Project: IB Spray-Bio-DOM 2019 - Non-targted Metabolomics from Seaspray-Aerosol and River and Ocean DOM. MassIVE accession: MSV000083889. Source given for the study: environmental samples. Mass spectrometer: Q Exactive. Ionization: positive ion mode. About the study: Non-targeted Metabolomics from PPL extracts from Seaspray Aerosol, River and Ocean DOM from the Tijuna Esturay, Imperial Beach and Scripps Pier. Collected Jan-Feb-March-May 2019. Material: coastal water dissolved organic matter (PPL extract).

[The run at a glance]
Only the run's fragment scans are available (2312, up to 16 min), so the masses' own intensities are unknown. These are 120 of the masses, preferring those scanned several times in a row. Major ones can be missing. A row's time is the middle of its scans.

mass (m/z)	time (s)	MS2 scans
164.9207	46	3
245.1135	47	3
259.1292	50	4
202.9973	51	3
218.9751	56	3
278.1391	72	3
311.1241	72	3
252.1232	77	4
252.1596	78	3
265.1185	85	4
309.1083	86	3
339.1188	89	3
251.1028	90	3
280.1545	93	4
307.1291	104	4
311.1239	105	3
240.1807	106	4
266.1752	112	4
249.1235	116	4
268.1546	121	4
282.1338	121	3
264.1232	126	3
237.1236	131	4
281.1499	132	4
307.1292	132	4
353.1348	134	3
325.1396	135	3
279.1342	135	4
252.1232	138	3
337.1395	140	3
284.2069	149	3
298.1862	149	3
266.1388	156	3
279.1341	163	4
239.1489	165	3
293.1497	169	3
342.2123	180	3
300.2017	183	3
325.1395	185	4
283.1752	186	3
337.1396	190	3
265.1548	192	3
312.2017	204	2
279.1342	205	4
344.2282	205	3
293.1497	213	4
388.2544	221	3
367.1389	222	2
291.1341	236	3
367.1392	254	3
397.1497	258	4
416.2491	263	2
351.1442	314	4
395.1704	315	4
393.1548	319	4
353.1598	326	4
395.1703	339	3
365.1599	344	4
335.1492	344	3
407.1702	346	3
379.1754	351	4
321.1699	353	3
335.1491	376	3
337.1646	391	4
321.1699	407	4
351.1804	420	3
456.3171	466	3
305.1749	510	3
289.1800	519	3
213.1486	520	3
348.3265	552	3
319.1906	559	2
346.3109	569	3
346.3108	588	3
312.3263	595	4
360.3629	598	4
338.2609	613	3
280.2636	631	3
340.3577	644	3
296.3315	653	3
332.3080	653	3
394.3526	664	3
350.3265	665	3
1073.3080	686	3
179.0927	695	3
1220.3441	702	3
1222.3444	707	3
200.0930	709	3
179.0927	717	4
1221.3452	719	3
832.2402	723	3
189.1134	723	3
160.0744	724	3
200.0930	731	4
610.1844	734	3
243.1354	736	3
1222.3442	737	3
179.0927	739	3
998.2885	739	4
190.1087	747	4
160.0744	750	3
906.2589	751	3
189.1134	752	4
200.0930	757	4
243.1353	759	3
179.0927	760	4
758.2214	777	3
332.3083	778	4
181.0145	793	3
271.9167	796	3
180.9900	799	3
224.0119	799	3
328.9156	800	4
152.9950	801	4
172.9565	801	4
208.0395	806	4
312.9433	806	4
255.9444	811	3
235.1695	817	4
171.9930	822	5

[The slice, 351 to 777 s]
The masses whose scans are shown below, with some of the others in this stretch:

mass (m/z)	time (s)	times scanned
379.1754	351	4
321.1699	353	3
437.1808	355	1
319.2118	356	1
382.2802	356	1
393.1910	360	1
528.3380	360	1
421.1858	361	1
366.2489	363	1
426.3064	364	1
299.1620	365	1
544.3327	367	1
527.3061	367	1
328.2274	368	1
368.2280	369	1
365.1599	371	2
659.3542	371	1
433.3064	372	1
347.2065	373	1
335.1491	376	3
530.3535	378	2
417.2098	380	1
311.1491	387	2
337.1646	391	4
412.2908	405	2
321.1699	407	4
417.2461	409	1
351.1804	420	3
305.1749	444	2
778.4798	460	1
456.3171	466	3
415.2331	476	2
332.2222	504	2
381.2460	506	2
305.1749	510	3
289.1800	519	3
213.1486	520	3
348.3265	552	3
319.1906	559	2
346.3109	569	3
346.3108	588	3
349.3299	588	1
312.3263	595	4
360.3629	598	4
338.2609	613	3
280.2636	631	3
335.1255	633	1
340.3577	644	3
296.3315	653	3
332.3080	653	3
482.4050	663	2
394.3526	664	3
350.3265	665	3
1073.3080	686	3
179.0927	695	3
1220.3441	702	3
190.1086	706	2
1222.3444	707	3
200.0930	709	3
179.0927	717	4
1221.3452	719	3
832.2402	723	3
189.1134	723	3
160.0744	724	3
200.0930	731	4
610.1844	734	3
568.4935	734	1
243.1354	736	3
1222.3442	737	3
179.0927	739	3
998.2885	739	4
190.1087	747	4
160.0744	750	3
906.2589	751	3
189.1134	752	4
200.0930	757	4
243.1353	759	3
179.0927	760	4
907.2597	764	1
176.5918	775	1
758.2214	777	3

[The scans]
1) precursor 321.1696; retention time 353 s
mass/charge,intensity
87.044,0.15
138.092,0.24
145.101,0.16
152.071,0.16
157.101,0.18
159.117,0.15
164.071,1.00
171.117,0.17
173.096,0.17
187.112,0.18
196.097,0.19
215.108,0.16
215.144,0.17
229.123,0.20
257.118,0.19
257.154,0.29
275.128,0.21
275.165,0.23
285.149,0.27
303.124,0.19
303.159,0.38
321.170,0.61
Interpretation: Ion C18H25O5+, likely [M+H]+ of C18H24O5; structure open. (p = 0.86).
Fragment ions: 87.044 C4H7O2+ | 145.101 C11H13+ | 157.101 C12H13+ | 159.117 C12H15+ | 171.117 C13H15+ | 173.096 C12H13O+ | 187.112 C13H15O+ | 215.144 C15H19O+ | 229.123 C15H17O2+ (C3H8O3 lost) | 257.118 C16H17O3+ | 257.154 C17H21O2+ (CH2O2 + H2O lost) | 275.128 C16H19O4+ (C2H6O lost) | 275.165 C17H23O3+ (CH2O2 lost) | 285.149 C18H21O3+ (2 H2O lost) | 303.159 C18H23O4+ (H2O lost) | 321.170 C18H25O5+ precursor

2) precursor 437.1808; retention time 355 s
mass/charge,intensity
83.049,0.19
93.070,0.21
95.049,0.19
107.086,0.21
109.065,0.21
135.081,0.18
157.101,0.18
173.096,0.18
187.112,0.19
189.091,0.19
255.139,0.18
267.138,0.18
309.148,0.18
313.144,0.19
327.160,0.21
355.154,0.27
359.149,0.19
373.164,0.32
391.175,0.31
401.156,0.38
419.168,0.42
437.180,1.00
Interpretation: Ion C22H29O9+, likely [M+H]+ of C22H28O9; structure open. (p = 0.89). Class: Prenol lipids.
Fragment ions: 83.049 C5H7O+ | 93.070 C7H9+ | 95.049 C6H7O+ | 107.086 C8H11+ | 109.065 C7H9O+ | 135.081 C9H11O+ | 157.101 C12H13+ | 173.096 C12H13O+ | 187.112 C13H15O+ | 189.091 C12H13O2+ | 267.138 C18H19O2+ | 309.148 C20H21O3+ | 313.144 C19H21O4+ | 327.160 C20H23O4+ | 355.154 C21H23O5+ | 359.149 C20H23O6+ (C2H6O3 lost) | 373.164 C21H25O6+ (CH2O2 + H2O lost) | 391.175 C21H27O7+ (CH2O2 lost) | 437.180 C22H29O9+ precursor

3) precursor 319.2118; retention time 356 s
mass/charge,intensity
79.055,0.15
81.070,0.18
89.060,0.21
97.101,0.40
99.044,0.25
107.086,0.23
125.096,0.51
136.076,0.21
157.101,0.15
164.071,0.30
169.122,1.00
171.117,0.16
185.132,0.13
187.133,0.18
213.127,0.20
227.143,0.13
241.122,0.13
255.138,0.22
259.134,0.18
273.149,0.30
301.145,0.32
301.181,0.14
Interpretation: Ion C16H31O6+, likely [M+H-H2O]+ of C16H32O7; structure open. This scan alone may not settle the call. (p = 0.77).
Fragment ions: 79.055 C6H7+ | 81.070 C6H9+ | 89.060 C4H9O2+ | 97.101 C7H13+ | 99.044 C5H7O2+ | 107.086 C8H11+ | 125.096 C8H13O+ | 157.101 C12H13+ | 169.122 C10H17O2+ | 171.117 C13H15+ | 185.132 C14H17+ | 187.133 C10H19O3+

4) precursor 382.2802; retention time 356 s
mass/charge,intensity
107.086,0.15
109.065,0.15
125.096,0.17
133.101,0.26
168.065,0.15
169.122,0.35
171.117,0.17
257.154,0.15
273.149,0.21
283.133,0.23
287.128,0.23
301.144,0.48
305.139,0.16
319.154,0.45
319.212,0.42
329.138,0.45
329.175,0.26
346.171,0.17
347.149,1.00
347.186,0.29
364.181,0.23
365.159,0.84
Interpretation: Ion formula probably C18H40NO7+. This scan alone may not settle the call. Some main peaks are unassigned, so the spectrum may be mixed.

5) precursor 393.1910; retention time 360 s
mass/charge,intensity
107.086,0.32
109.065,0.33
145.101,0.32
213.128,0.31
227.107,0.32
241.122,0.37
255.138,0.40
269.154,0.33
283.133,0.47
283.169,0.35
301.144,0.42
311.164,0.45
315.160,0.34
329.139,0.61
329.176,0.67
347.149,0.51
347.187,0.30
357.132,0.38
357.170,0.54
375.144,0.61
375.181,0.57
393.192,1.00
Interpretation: Ion C21H29O7+, likely [M+H]+ of C21H28O7; structure open. (p = 0.87).
Fragment ions: 107.086 C8H11+ | 109.065 C7H9O+ | 145.101 C11H13+ | 213.128 C15H17O+ | 227.107 C15H15O2+ | 241.122 C16H17O2+ | 255.138 C17H19O2+ | 269.154 C18H21O2+ | 283.133 C18H19O3+ | 283.169 C19H23O2+ | 301.144 C18H21O4+ (C3H8O3 lost) | 311.164 C20H23O3+ | 315.160 C19H23O4+ (C2H6O3 lost) | 329.139 C19H21O5+ | 329.176 C20H25O4+ (CH2O2 + H2O lost) | 347.149 C19H23O6+ (C2H6O lost) | 357.170 C21H25O5+ (2 H2O lost) | 375.181 C21H27O6+ (H2O lost) | 393.192 C21H29O7+ precursor

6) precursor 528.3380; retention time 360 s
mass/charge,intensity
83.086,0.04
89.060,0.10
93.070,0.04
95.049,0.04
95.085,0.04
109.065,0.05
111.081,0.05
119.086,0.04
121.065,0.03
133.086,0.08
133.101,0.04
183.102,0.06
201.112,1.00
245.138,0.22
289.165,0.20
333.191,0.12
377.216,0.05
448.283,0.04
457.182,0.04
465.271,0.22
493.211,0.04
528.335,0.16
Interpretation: Ion C24H50NO11+, likely [M+NH4]+ of C24H46O11; structure open. (p = 0.89).
Fragment ions: 89.060 C4H9O2+ | 95.049 C6H7O+ | 95.085 C7H11+ | 109.065 C7H9O+ | 111.081 C7H11O+ | 133.086 C6H13O3+ | 183.102 C10H15O3+ | 201.112 C10H17O4+ | 245.138 C12H21O5+ | 289.165 C14H25O6+ | 465.271 C22H41O10+ | 528.335 C24H50NO11+ precursor

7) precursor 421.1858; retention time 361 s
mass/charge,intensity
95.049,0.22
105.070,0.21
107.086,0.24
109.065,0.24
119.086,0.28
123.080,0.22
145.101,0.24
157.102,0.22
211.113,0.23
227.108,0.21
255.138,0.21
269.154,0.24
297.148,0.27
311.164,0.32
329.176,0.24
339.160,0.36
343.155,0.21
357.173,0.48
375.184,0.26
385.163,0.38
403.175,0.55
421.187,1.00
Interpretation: Ion C22H29O8+, likely [M+H]+ of C22H28O8; structure open. (p = 0.85).
Chance of each structure for C22H28O8 [M+H]+: CC1CC12C(=O)C1=C(C(=O)C2O)C2(C)CCCC(C)(CC(=O)O)C2C(O)C1OC=O (0.10) | none of these (0.90)
Fragment ions: 95.049 C6H7O+ | 105.070 C8H9+ | 107.086 C8H11+ | 109.065 C7H9O+ | 119.086 C9H11+ | 123.080 C8H11O+ | 145.101 C11H13+ | 157.102 C12H13+ | 211.113 C15H15O+ | 255.138 C17H19O2+ | 269.154 C18H21O2+ | 297.148 C19H21O3+ | 311.164 C20H23O3+ | 329.176 C20H25O4+ (C2H4O4 lost) | 339.160 C21H23O4+ | 403.175 C22H27O7+ (H2O lost) | 421.187 C22H29O8+ precursor

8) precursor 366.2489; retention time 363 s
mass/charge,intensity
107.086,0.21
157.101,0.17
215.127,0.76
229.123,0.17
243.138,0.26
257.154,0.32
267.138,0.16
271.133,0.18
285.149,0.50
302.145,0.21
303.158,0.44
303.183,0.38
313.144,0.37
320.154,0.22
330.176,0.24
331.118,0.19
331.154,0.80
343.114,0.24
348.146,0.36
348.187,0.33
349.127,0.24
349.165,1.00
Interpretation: Ion formula probably C17H36NO7+. This ion alone may not settle the call. Some main peaks are unassigned, so the spectrum may be mixed.

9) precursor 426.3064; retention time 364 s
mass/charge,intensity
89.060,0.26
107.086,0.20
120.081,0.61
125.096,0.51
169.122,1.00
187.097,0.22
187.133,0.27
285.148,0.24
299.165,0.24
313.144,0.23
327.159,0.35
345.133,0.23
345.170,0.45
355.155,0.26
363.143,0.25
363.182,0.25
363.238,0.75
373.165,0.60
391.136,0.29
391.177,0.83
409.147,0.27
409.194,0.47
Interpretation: Ion formula probably C20H44NO8+. This scan alone may not settle the call.

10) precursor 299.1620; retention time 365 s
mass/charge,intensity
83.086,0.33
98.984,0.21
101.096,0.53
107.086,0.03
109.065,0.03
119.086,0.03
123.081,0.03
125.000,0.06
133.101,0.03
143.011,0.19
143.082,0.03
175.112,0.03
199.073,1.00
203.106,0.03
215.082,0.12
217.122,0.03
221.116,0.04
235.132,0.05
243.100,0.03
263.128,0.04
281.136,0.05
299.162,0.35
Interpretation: Tentatively Bis(2-butoxyethyl) hydrogen phosphate, CCCCOCCOP(=O)(O)OCCOCCCC (C12H27O6P, [M+H]+). (p = 0.61). Class: Organic phosphoric acids and derivatives.
Chance of each structure for C12H27O6P [M+H]+: Bis(2-butoxyethyl) hydrogen phosphate, CCCCOCCOP(=O)(O)OCCOCCCC (0.61) | none of these (0.39)
Fragment ions: 83.086 C6H11+ | 98.984 H4O4P+ | 101.096 C6H13O+ | 125.000 C2H6O4P+ | 143.011 C2H8O5P+ | 199.073 C6H16O5P+ | 299.162 C12H28O6P+ precursor

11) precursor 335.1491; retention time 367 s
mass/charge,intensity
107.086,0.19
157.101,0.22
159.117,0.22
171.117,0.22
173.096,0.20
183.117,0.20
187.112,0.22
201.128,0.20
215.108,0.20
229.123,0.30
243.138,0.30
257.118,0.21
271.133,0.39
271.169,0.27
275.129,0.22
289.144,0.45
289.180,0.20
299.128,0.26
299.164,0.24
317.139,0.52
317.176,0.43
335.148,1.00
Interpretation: Ion C18H23O6+, likely [M+H]+ of C18H22O6; structure open. (p = 0.74).
Fragment ions: 107.086 C8H11+ | 157.101 C12H13+ | 159.117 C12H15+ | 171.117 C13H15+ | 173.096 C12H13O+ | 183.117 C14H15+ | 187.112 C13H15O+ | 201.128 C14H17O+ | 215.108 C14H15O2+ | 229.123 C15H17O2+ | 243.138 C16H19O2+ (C2H4O4 lost) | 257.118 C16H17O3+ (C2H6O3 lost) | 271.133 C17H19O3+ (CH2O2 + H2O lost) | 275.129 C16H19O4+ (C2H4O2 lost) | 289.144 C17H21O4+ (CH2O2 lost) | 299.128 C18H19O4+ (2 H2O lost) | 317.139 C18H21O5+ (H2O lost) | 335.148 C18H23O6+ precursor

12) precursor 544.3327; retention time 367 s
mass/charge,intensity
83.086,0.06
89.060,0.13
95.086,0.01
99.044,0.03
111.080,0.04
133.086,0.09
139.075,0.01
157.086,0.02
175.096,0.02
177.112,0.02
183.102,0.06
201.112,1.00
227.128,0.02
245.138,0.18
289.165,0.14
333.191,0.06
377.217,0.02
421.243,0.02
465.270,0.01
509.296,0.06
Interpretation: Tentatively O=C(CCCCCCC(=O)OCCOCCOCCOCCO)OCCOCCOCCOCCO (C24H46O12, [M+NH4]+). (p = 0.62). Class: Fatty Acyls.
Chance of each structure for C24H46O12 [M+NH4]+: O=C(CCCCCCC(=O)OCCOCCOCCOCCO)OCCOCCOCCOCCO (0.62) | none of these (0.38)
Fragment ions: 83.086 C6H11+ | 89.060 C4H9O2+ | 133.086 C6H13O3+ | 183.102 C10H15O3+ | 201.112 C10H17O4+ | 245.138 C12H21O5+ | 289.165 C14H25O6+ | 509.296 C24H45O11+ (H2O + NH3 lost)

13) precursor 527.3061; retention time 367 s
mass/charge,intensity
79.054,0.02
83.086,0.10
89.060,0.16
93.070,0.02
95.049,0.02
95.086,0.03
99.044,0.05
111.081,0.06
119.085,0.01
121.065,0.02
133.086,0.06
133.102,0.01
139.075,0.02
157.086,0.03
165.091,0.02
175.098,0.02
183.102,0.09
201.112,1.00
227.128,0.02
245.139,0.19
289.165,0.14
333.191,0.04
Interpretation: Appears at about the same time as scan 12, and the two masses fit one molecule, C24H46O12, as [M+NH4]+ there and [M+H]+ here. [M+H]+ of C24H46O12, probably O=C(CCCCCCC(=O)OCCOCCOCCOCCO)OCCOCCOCCOCCO. (p = 0.73).
Chance of each structure for C24H46O12 [M+H]+: O=C(CCCCCCC(=O)OCCOCCOCCOCCO)OCCOCCOCCOCCO (0.73) | none of these (0.27)
Fragment ions: 83.086 C6H11+ | 89.060 C4H9O2+ (piece *CCOCCO) | 99.044 C5H7O2+ | 111.081 C7H11O+ | 133.086 C6H13O3+ (piece *CCOCCOCCO) | 183.102 C10H15O3+ | 201.112 C10H17O4+ | 245.139 C12H21O5+ | 289.165 C14H25O6+

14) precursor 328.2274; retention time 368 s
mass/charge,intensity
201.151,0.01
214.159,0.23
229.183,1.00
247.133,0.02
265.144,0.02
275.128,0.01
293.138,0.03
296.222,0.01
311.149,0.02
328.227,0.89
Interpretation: Ion formula probably C21H30NO2+. (p = 0.80).
Fragment ions: 214.159 C15H20N+ | 229.183 C16H23N+• | 328.227 C21H30NO2+ precursor

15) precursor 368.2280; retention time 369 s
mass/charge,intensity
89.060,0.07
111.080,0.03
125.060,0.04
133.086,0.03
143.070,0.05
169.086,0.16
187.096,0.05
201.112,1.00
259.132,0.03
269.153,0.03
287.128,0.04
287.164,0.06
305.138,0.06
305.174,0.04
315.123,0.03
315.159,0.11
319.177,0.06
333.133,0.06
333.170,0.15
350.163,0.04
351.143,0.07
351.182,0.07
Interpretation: [M+NH4]+ of C16H30O8; a weak lead is O=C(O)CCCCCCC(=O)OCCOCCOCCOCCO or something close to it. (p = 0.51).
Fragment ions: 89.060 C4H9O2+ | 143.070 C7H11O3+ | 169.086 C9H13O3+ | 187.096 C9H15O4+ | 201.112 C10H17O4+

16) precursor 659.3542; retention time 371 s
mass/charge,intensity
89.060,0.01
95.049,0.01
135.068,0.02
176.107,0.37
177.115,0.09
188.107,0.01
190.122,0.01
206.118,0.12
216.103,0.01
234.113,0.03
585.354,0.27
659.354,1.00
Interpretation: Precursor loses C2H2O3 to 585.354. Tentative formulas, best first: C35H51N2O10+ 0.41.

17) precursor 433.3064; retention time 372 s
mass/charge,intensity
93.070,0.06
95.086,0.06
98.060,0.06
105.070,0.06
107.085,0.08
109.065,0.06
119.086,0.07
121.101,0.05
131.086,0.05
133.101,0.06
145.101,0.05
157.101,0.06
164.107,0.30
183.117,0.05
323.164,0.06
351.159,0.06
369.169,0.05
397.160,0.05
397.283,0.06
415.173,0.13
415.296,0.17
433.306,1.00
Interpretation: Ion formula probably C25H41N2O4+. (p = 0.51).
Fragment ions: 93.070 C7H9+ | 95.086 C7H11+ | 98.060 C5H8NO+ | 105.070 C8H9+ | 107.085 C8H11+ | 109.065 C7H9O+ | 119.086 C9H11+ | 121.101 C9H13+ | 131.086 C10H11+ | 133.101 C10H13+ | 145.101 C11H13+ | 157.101 C12H13+ | 164.107 C10H14NO+ | 183.117 C14H15+ | 415.296 C25H39N2O3+ (H2O lost) | 433.306 C25H41N2O4+ precursor

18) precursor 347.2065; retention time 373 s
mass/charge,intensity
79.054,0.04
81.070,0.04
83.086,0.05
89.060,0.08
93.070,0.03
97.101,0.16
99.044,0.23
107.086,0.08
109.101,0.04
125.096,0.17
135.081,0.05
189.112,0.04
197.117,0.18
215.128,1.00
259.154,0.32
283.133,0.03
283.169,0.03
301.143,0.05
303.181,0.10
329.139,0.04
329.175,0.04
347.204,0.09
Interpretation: [M+H]+ of C17H30O7; a weak lead is 1,4,7,10,13-pentaoxacyclodocosane-14,22-dione, O=C1CCCCCCCC(=O)OCCOCCOCCOCCO1 or something close to it. (p = 0.51).
Chance of each structure: 1,4,7,10,13-pentaoxacyclodocosane-14,22-dione, O=C1CCCCCCCC(=O)OCCOCCOCCOCCO1 as [M+H]+ (0.22) | bis[2-(2-hydroxyethoxy)ethyl] nonanedioate, O=C(CCCCCCCC(=O)OCCOCCO)OCCOCCO as [M+H-H2O]+ (0.06) | none of these (0.72)
Fragment ions: 79.054 C6H7+ | 81.070 C6H9+ | 83.086 C6H11+ | 89.060 C4H9O2+ | 97.101 C7H13+ | 99.044 C5H7O2+ | 107.086 C8H11+ | 125.096 C8H13O+ | 135.081 C9H11O+ | 189.112 C9H17O4+ | 197.117 C11H17O3+ | 215.128 C11H19O4+ | 259.154 C13H23O5+ (C4H8O2 lost) | 303.181 C15H27O6+ (C2H4O lost) | 347.204 C17H31O7+ precursor

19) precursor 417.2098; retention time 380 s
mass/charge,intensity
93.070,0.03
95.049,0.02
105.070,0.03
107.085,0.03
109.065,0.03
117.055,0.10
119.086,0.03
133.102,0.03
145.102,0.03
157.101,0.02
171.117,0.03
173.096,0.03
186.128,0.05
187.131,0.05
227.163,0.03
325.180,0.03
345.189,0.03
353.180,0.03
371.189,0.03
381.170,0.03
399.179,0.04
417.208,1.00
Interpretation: Ion C18H34NaO9+, likely [M+Na]+ of C18H34O9; structure open. (p = 0.89). Class: Carboxylic acids and derivatives. This scan alone may not settle the call.
Chance of each structure for C18H34O9 [M+Na]+: O=C(O)CCOCCCOCCCOCCCOCCCOCCC(=O)O (in silico) (0.14) | C=CCOCCOCCOCCOCCOCCOCCOCCC(=O)O (0.07) | none of these (0.79)
Fragment ions: 93.070 C7H9+ | 95.049 C6H7O+ | 105.070 C8H9+ | 107.085 C8H11+ | 109.065 C7H9O+ | 117.055 C5H9O3+ | 119.086 C9H11+ | 133.102 C10H13+ | 145.102 C11H13+ | 157.101 C12H13+ | 171.117 C13H15+ | 173.096 C12H13O+ | 227.163 C11H24NaO3+ | 345.189 C15H30NaO7+ (C3H4O2 lost) | 353.180 C15H29O9+ (C3H5Na lost) | 417.208 C18H34NaO9+ precursor

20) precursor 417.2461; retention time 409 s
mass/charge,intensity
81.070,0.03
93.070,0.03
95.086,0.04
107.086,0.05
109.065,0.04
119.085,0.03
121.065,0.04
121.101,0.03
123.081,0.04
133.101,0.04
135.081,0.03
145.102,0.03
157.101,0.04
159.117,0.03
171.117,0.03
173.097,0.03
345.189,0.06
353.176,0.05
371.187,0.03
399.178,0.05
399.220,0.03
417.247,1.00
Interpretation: Ion C19H38NaO8+, likely [M+Na]+ of C19H38O8; structure open. This ion alone may not settle the call. (p = 0.85).
Fragment ions: 81.070 C6H9+ | 93.070 C7H9+ | 95.086 C7H11+ | 107.086 C8H11+ | 109.065 C7H9O+ | 119.085 C9H11+ | 121.065 C8H9O+ | 121.101 C9H13+ | 123.081 C8H11O+ | 133.101 C10H13+ | 135.081 C9H11O+ | 145.102 C11H13+ | 157.101 C12H13+ | 159.117 C12H15+ | 171.117 C13H15+ | 173.097 C12H13O+ | 345.189 C15H30NaO7+ (C4H8O lost) | 417.247 C19H38NaO8+ precursor

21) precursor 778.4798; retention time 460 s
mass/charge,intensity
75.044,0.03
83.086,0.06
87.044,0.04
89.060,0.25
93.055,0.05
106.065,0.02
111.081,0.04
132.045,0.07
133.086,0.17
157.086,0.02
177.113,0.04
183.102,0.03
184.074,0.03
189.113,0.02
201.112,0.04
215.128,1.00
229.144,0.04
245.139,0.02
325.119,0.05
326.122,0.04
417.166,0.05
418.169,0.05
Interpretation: Ion C35H72NO17+, likely [M+NH4]+ of C35H68O17; structure open. This scan alone may not settle the call. (p = 0.90).
Chance of each structure for C35H68O17 [M+NH4]+: O=C(O)CCCCCCCC(=O)OCCOCCOCCOCCOCCOCCOCCOCCOCCOCCOCCOCCOCCO (in silico) (0.17) | none of these (0.83)
Fragment ions: 83.086 C6H11+ | 89.060 C4H9O2+ | 93.055 C3H9O3+ | 111.081 C7H11O+ | 133.086 C6H13O3+ | 177.113 C8H17O4+ | 201.112 C10H17O4+ | 215.128 C11H19O4+ | 229.144 C12H21O4+

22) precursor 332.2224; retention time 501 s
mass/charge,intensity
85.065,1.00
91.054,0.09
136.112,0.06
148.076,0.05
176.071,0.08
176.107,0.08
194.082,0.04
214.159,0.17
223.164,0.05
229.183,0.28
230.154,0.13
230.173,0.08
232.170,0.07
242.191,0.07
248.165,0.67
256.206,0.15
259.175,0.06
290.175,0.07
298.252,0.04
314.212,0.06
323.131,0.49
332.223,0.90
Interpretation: Ion formula probably C20H30NO3+. (p = 0.84).
Fragment ions: 85.065 C5H9O+ | 91.054 C7H7+ | 136.112 C9H14N+ | 148.076 C9H10NO+ | 176.071 C10H10NO2+ | 176.107 C11H14NO+ | 194.082 C10H12NO3+ | 214.159 C15H20N+ | 229.183 C16H23N+• | 230.154 C15H20NO+ | 232.170 C15H22NO+ | 242.191 C17H24N+ (C3H6O3 lost) | 248.165 C15H22NO2+ (C5H8O lost) | 256.206 C18H26N+ (C2H4O3 lost) | 290.175 C17H24NO3+ (C3H6 lost) | 314.212 C20H28NO2+ (H2O lost) | 332.223 C20H30NO3+ precursor

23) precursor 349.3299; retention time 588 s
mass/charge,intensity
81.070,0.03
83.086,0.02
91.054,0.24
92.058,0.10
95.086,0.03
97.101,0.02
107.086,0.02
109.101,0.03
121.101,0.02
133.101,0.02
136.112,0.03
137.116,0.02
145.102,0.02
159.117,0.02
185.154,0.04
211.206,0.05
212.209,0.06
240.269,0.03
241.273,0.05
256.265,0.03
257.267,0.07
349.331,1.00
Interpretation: Ion formula probably C23H42NO+. The selected precursor is its M+1 isotope peak. (p = 0.88)

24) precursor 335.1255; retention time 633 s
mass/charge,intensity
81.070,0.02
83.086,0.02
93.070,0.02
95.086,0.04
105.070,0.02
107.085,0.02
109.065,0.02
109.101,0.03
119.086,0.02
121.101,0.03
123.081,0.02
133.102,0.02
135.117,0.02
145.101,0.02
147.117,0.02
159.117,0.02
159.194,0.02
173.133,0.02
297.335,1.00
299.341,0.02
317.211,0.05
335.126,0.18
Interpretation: The ion is C19H20NaO4+. This ion alone may not settle the call.

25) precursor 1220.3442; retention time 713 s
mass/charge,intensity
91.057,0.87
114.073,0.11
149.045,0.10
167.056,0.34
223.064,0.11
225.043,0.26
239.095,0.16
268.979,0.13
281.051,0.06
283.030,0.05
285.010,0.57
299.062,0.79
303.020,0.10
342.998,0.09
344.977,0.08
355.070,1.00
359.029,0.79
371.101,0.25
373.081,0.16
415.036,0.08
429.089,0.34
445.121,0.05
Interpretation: Reads as siloxane background ion. (p = 0.95)

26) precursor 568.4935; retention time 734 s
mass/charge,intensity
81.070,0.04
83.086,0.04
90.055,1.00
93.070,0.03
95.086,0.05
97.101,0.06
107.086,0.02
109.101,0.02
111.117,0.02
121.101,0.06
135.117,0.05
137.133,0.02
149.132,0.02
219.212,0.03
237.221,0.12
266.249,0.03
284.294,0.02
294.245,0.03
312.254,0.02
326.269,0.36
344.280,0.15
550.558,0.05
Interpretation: Ion C34H66NO5+, likely [M+H]+ of C34H65NO5; structure open. (p = 1.00). Class: Carboxylic acids and derivatives.
Chance of each structure for C34H65NO5 [M+H]+: COC(=O)CNC(=O)CC(CCCCCCCCCCC(C)C)OC(=O)CCCCCCCCCCCC(C)C (in silico) (0.08) | CCCCCCCCCCCCCC(CC(=O)NCC(=O)OC)OC(=O)CCCCCCCCCCCC(C)C (in silico) (0.07) | none of these (0.85)
Fragment ions: 83.086 C6H11+ | 90.055 C3H8NO2+ | 95.086 C7H11+ | 97.101 C7H13+ | 121.101 C9H13+ | 135.117 C10H15+ | 237.221 C16H29O+ | 326.269 C19H36NO3+ | 344.280 C19H38NO4+

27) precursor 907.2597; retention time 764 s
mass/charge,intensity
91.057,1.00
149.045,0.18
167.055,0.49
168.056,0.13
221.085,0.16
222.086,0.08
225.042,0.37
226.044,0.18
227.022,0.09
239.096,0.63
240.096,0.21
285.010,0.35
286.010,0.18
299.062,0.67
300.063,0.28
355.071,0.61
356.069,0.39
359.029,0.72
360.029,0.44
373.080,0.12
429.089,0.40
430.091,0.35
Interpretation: Reads as siloxane background ion. (p = 0.95)

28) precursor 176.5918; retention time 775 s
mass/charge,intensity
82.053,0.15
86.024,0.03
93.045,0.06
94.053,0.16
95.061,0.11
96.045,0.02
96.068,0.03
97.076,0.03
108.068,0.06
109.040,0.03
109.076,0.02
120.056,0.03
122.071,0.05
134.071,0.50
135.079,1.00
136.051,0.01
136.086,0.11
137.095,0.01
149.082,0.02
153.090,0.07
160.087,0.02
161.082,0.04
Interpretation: Unassigned.

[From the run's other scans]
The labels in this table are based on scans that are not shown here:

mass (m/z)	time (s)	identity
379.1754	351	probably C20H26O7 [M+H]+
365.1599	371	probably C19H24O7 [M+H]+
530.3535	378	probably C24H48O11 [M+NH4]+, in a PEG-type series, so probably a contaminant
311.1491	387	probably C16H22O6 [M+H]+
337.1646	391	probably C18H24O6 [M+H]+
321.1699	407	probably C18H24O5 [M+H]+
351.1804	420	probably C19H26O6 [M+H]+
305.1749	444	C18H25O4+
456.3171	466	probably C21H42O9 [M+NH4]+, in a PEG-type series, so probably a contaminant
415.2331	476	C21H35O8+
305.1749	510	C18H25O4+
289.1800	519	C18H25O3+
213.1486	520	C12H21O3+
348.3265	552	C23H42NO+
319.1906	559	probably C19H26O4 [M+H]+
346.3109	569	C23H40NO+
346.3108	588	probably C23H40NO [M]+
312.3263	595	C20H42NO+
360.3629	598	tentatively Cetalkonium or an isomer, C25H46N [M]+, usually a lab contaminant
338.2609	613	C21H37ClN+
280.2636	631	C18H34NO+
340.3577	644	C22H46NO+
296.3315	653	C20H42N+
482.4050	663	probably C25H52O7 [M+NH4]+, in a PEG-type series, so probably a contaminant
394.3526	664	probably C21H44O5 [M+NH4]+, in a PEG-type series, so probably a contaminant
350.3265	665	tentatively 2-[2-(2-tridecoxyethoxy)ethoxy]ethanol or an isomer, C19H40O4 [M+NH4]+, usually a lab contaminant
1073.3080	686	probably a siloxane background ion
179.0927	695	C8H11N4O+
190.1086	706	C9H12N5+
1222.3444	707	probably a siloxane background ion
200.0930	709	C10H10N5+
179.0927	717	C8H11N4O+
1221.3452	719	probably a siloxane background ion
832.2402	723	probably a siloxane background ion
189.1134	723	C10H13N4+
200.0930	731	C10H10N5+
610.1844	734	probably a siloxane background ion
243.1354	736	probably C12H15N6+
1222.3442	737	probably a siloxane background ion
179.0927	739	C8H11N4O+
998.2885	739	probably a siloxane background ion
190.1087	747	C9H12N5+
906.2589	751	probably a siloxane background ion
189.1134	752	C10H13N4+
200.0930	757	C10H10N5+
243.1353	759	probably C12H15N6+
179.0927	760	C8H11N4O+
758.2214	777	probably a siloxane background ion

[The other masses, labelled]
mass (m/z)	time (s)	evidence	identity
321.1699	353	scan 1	probably C18H24O5 [M+H]+
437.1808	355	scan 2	probably C22H28O9 [M+H]+
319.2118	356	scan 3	probably C16H32O7 [M+H-H2O]+
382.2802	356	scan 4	tentatively C18H40NO7+ (the spectrum may be mixed)
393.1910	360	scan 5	probably C21H28O7 [M+H]+
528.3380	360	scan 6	probably C24H46O11 [M+NH4]+
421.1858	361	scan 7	probably C22H28O8 [M+H]+
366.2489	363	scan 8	tentatively C17H36NO7+ (the spectrum may be mixed), in a PEG-type series, so probably a contaminant
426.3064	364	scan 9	tentatively C20H44NO8+
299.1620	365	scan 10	tentatively Bis(2-butoxyethyl) hydrogen phosphate, C12H27O6P [M+H]+, usually a lab contaminant
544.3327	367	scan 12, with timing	probably [M+NH4]+ of the molecule that gives 527.3061 (likely O=C(CCCCCCC(=O)OCCOCCOCCOCCO)OCCOCCOCCOCCO), usually a lab contaminant
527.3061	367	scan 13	likely O=C(CCCCCCC(=O)OCCOCCOCCOCCO)OCCOCCOCCOCCO, C24H46O12 [M+H]+, usually a lab contaminant
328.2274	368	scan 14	tentatively C21H30NO2+
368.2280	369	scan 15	tentatively O=C(O)CCCCCCC(=O)OCCOCCOCCOCCO or an isomer, C16H30O8 [M+NH4]+, usually a lab contaminant
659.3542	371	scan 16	unassigned
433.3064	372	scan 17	tentatively C25H41N2O4+
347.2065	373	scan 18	tentatively 1,4,7,10,13-pentaoxacyclodocosane-14,22-dione or an isomer, C17H30O7 [M+H]+, usually a lab contaminant
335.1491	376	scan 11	probably C18H22O6 [M+H]+
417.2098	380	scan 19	probably C18H34O9 [M+Na]+
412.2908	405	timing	probably [M+NH4]+ of the molecule that gives 417.2461 (C19H38O8)
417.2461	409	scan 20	probably C19H38O8 [M+Na]+
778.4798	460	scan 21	probably C35H68O17 [M+NH4]+
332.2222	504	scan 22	tentatively C20H30NO3+
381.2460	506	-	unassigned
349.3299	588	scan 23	perhaps an isotope peak of C23H42NO+
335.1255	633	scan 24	probably C19H20NaO4+
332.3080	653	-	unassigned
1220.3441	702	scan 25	probably a siloxane background ion
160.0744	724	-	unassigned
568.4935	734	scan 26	probably C34H65NO5 [M+H]+
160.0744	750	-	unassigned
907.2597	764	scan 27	probably a siloxane background ion
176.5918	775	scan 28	unassigned

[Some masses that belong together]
- At 367 s, 2 masses probably come from one molecule, likely O=C(CCCCCCC(=O)OCCOCCOCCOCCO)OCCOCCOCCOCCO (C24H46O12), usually a lab contaminant: 527.3061 [M+H]+ and 544.3327 [M+NH4]+.
- At 409 s, 2 masses probably come from one molecule, C19H38O8: 417.2461 [M+Na]+ and 412.2908 [M+NH4]+.